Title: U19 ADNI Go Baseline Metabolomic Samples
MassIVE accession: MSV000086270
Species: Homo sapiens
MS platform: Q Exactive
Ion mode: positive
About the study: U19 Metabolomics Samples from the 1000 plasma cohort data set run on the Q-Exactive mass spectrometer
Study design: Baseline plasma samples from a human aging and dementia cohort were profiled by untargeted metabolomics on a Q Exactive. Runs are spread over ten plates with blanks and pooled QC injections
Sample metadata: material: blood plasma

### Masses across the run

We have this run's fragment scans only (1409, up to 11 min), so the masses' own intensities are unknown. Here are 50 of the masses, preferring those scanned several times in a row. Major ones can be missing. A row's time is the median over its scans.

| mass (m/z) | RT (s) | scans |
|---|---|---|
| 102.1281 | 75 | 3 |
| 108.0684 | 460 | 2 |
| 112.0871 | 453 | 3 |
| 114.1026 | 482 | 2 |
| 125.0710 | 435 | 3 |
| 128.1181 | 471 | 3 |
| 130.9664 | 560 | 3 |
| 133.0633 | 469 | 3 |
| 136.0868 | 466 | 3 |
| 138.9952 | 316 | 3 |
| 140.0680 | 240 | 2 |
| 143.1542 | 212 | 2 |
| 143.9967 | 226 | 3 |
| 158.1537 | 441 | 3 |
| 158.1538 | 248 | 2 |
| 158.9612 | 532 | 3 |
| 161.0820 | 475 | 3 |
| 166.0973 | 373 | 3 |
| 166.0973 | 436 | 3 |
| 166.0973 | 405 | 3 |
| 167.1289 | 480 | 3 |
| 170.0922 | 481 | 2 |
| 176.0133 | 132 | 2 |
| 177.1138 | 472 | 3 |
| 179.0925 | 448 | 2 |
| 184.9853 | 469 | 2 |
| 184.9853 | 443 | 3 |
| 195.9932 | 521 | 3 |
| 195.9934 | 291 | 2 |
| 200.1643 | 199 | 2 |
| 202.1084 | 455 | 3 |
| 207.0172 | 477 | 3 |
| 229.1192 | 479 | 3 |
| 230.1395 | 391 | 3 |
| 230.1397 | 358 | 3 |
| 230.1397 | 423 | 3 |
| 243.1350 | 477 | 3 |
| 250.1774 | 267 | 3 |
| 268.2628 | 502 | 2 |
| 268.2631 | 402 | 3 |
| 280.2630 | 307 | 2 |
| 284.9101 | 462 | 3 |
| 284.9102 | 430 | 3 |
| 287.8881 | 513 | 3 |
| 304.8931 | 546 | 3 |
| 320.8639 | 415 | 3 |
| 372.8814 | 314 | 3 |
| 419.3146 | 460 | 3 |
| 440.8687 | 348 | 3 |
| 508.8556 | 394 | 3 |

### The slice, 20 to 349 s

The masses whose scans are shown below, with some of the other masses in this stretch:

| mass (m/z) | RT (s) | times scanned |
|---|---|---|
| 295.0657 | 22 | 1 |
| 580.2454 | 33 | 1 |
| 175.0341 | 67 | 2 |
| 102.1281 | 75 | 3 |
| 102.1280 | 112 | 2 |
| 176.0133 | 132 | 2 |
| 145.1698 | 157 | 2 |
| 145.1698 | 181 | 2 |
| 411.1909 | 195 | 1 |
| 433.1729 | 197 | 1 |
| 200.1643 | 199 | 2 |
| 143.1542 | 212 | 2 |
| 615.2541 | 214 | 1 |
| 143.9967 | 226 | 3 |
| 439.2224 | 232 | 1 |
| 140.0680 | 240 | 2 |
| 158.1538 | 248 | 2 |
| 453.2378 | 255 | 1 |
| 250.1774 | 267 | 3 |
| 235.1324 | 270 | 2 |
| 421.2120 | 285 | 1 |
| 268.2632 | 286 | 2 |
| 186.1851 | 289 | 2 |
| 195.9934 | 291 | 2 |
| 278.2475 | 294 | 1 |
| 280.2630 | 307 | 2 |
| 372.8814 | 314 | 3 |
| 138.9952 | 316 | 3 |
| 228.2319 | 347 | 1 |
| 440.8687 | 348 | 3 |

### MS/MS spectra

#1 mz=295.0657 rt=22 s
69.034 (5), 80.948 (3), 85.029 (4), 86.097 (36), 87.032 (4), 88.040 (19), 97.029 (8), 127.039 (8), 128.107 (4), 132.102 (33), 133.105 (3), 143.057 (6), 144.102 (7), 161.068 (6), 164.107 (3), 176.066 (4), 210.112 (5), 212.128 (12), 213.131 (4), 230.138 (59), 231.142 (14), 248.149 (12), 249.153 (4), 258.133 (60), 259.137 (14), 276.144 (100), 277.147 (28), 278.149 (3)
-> Low-mass fragments fit 127.039 C6H7O3+, 97.029 C5H5O2+, 88.040 C3H6NO2+, 86.097 C5H12N+. Often a marker: 86.097 (leucine or isoleucine immonium); isomers are possible.

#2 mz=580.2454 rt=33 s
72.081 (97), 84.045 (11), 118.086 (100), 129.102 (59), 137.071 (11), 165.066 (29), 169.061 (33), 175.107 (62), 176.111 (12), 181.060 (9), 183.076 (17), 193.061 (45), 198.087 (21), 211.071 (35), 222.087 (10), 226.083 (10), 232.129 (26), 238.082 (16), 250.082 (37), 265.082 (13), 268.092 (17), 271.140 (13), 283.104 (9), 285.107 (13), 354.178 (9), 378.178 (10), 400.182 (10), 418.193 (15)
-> Mass differences fit C6H10O5 to 418.193. Low-mass fragments fit 169.061 C7H9N2O3+, 137.071 C7H9N2O+, 129.102 C6H13N2O+, 118.086 C5H12NO2+, 84.045 C4H6NO+.

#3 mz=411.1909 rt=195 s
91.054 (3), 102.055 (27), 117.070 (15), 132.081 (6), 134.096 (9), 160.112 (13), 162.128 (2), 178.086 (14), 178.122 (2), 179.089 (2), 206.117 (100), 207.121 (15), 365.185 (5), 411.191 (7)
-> Quinaprilat, CC(NC(CCc1ccccc1)C(=O)O)C(=O)N1Cc2ccccc2CC1C(=O)O or a close isomer (C23H26N2O5, [M+H]+). Confidence 0.97. Class: Carboxylic acids and derivatives.
Annotated peaks:
411.191 C23H27N2O5+ precursor
365.185 C22H25N2O3+ (CH2O2 lost)
206.117 C12H16NO2+
178.086 C10H12NO2+
160.112 C11H14N+
134.096 C9H12N+
132.081 C9H10N+
117.070 C9H9+
102.055 C4H8NO2+

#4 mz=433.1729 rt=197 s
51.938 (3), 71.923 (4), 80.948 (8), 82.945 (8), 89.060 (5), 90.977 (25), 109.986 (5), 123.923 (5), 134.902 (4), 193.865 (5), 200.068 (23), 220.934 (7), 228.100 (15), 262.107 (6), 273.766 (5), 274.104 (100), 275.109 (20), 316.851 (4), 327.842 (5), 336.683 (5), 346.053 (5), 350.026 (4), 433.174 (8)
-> Comes out with scan 3, and the two masses fit one molecule, C23H26N2O5, as [M+H]+ there and [M+Na]+ here. [M+Na]+ of C23H26N2O5; a weak lead is Quinaprilat, CC(NC(CCc1ccccc1)C(=O)O)C(=O)N1Cc2ccccc2CC1C(=O)O or something close to it. Confidence 0.67. Class: Carboxylic acids and derivatives.
Annotated peaks:
433.174 C23H26N2NaO5+ precursor
274.104 C13H17NNaO4+
262.107 C14H16NO4+
228.100 C12H15NNaO2+
200.068 C10H11NNaO2+
109.986 C2HNNaO3+

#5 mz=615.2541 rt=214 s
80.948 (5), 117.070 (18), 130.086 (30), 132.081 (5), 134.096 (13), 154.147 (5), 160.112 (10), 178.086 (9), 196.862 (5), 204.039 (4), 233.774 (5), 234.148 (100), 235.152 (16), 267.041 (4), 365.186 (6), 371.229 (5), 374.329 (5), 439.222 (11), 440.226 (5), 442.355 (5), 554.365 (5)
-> Likely formula C31H38N2O11 ([M+H]+, ion C31H39N2O11+). Confidence 0.98. Class: Carboxylic acids and derivatives.
Possible structures for C31H38N2O11 [M+H]+ (probability):
CCOC(=O)C(CCc1ccccc1)NC(C)C(=O)N1Cc2ccccc2CC1C(=O)OC1OC(C(=O)O)C(O)C(O)C1O (in silico), p=0.20
other, p=0.80
Annotated peaks:
439.222 C25H31N2O5+
365.186 C22H25N2O3+
234.148 C14H20NO2+
178.086 C10H12NO2+
160.112 C11H14N+
134.096 C9H12N+
132.081 C9H10N+
130.086 C6H12NO2+
117.070 C9H9+

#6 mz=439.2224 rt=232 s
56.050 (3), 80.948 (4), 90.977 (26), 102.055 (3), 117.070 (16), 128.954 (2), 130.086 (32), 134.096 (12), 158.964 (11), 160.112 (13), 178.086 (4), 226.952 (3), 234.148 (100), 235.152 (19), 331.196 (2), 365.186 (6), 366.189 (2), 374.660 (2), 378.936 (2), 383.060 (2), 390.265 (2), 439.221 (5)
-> quinapril, CCOC(=O)C(CCc1ccccc1)NC(C)C(=O)N1Cc2ccccc2CC1C(=O)O or a close isomer (C25H30N2O5, [M+H]+). Confidence 0.91. Class: Carboxylic acids and derivatives.
Possible structures for C25H30N2O5 [M+H]+ (probability):
quinapril, CCOC(=O)C(CCc1ccccc1)NC(C)C(=O)N1Cc2ccccc2CC1C(=O)O, p=0.33
other, p=0.67
Annotated peaks:
439.221 C25H31N2O5+ precursor
365.186 C22H25N2O3+ (C3H6O2 lost)
234.148 C14H20NO2+
160.112 C11H14N+
134.096 C9H12N+
130.086 C6H12NO2+
117.070 C9H9+

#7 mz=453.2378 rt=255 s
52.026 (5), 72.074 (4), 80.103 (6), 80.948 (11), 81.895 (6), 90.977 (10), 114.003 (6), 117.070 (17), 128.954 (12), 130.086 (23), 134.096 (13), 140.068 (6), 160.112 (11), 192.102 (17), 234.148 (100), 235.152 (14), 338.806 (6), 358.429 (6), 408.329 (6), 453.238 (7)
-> Likely Delapril, CCOC(=O)C(CCc1ccccc1)NC(C)C(=O)N(CC(=O)O)C1Cc2ccccc2C1 or a close isomer (C26H32N2O5, [M+H]+). Confidence 0.85. Class: Carboxylic acids and derivatives.
Possible structures for C26H32N2O5 [M+H]+ (probability):
Delapril, CCOC(=O)C(CCc1ccccc1)NC(C)C(=O)N(CC(=O)O)C1Cc2ccccc2C1, p=0.42
other, p=0.58
Annotated peaks:
453.238 C26H33N2O5+ precursor
234.148 C14H20NO2+
192.102 C11H14NO2+
160.112 C11H14N+
134.096 C9H12N+
130.086 C6H12NO2+
117.070 C9H9+

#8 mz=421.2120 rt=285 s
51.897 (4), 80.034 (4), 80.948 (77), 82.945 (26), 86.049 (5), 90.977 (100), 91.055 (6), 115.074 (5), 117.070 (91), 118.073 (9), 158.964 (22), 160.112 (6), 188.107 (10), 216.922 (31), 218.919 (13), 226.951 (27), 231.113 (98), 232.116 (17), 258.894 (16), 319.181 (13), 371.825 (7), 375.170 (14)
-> Composition C25H29N2O4+; not identified further. Some main peaks are unassigned, so the spectrum may be mixed.

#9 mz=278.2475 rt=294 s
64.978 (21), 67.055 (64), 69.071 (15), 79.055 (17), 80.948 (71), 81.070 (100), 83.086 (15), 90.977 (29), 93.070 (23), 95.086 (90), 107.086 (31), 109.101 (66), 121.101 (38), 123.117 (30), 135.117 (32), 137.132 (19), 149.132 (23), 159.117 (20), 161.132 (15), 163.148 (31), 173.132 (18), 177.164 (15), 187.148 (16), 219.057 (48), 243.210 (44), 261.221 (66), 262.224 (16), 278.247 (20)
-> Composition C18H32NO+; not identified further. Confidence 0.96.
Annotated peaks:
278.247 C18H32NO+ precursor
261.221 C18H29O+ (NH3 lost)
243.210 C18H27+ (H2O + NH3 lost)
177.164 C13H21+
163.148 C12H19+
161.132 C12H17+
149.132 C11H17+
137.132 C10H17+
135.117 C10H15+
123.117 C9H15+
121.101 C9H13+
109.101 C8H13+
107.086 C8H11+
95.086 C7H11+
93.070 C7H9+
83.086 C6H11+
81.070 C6H9+
79.055 C6H7+
69.071 C5H9+
67.055 C5H7+

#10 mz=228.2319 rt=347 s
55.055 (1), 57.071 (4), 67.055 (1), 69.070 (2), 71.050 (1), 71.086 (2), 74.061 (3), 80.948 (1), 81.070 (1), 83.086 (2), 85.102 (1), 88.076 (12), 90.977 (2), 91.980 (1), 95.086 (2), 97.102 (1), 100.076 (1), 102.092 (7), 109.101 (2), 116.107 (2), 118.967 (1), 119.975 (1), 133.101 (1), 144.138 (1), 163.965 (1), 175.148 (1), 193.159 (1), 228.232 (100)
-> Tetradecanamide, CCCCCCCCCCCCCC(N)=O or a close isomer (C14H29NO, [M+H]+). Confidence 0.90. Class: Fatty Acyls.
Annotated peaks:
228.232 C14H30NO+ precursor
144.138 C8H18NO+ (C6H12 lost)
116.107 C6H14NO+
109.101 C8H13+
102.092 C5H12NO+
100.076 C5H10NO+
97.102 C7H13+
95.086 C7H11+
88.076 C4H10NO+
85.102 C6H13+
83.086 C6H11+
81.070 C6H9+
74.061 C3H8NO+
71.086 C5H11+
71.050 C4H7O+
69.070 C5H9+
67.055 C5H7+
57.071 C4H9+
55.055 C4H7+

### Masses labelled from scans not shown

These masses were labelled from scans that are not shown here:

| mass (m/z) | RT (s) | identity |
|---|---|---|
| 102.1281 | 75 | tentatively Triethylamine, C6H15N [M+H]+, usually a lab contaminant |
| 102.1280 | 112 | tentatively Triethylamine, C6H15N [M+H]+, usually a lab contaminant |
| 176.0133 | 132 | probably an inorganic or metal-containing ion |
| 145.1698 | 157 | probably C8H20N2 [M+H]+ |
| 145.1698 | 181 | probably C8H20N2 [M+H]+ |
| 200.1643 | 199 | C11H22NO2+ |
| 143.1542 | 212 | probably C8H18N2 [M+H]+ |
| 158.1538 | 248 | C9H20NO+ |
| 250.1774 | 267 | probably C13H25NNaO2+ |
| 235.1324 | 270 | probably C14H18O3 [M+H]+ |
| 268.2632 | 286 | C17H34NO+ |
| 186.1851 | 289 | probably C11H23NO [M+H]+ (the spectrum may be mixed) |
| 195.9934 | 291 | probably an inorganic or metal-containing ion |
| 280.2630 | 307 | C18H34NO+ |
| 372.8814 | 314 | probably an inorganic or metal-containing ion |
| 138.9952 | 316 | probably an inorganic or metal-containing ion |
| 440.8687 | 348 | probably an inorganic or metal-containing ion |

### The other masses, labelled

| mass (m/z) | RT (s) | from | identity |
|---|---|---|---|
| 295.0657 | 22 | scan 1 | unknown |
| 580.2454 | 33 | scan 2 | unknown |
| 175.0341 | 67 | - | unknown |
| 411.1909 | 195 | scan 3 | Quinaprilat or an isomer, C23H26N2O5 [M+H]+ |
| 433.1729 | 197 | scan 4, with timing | probably [M+Na]+ of the molecule that gives 411.1909 (Quinaprilat or an isomer) |
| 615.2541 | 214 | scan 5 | probably C31H38N2O11 [M+H]+ |
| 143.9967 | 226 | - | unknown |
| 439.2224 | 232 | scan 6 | quinapril or an isomer, C25H30N2O5 [M+H]+ |
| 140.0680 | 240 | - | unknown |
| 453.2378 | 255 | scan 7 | likely Delapril or an isomer, C26H32N2O5 [M+H]+ |
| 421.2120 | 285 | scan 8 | probably C25H29N2O4+ (the spectrum may be mixed) |
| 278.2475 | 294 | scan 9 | C18H32NO+ |
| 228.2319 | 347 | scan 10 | Tetradecanamide or an isomer, C14H29NO [M+H]+, usually a lab contaminant |

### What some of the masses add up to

- At 195 s, 2 masses probably come from one molecule, Quinaprilat or an isomer (C23H26N2O5): 411.1909 [M+H]+ and 433.1729 [M+Na]+.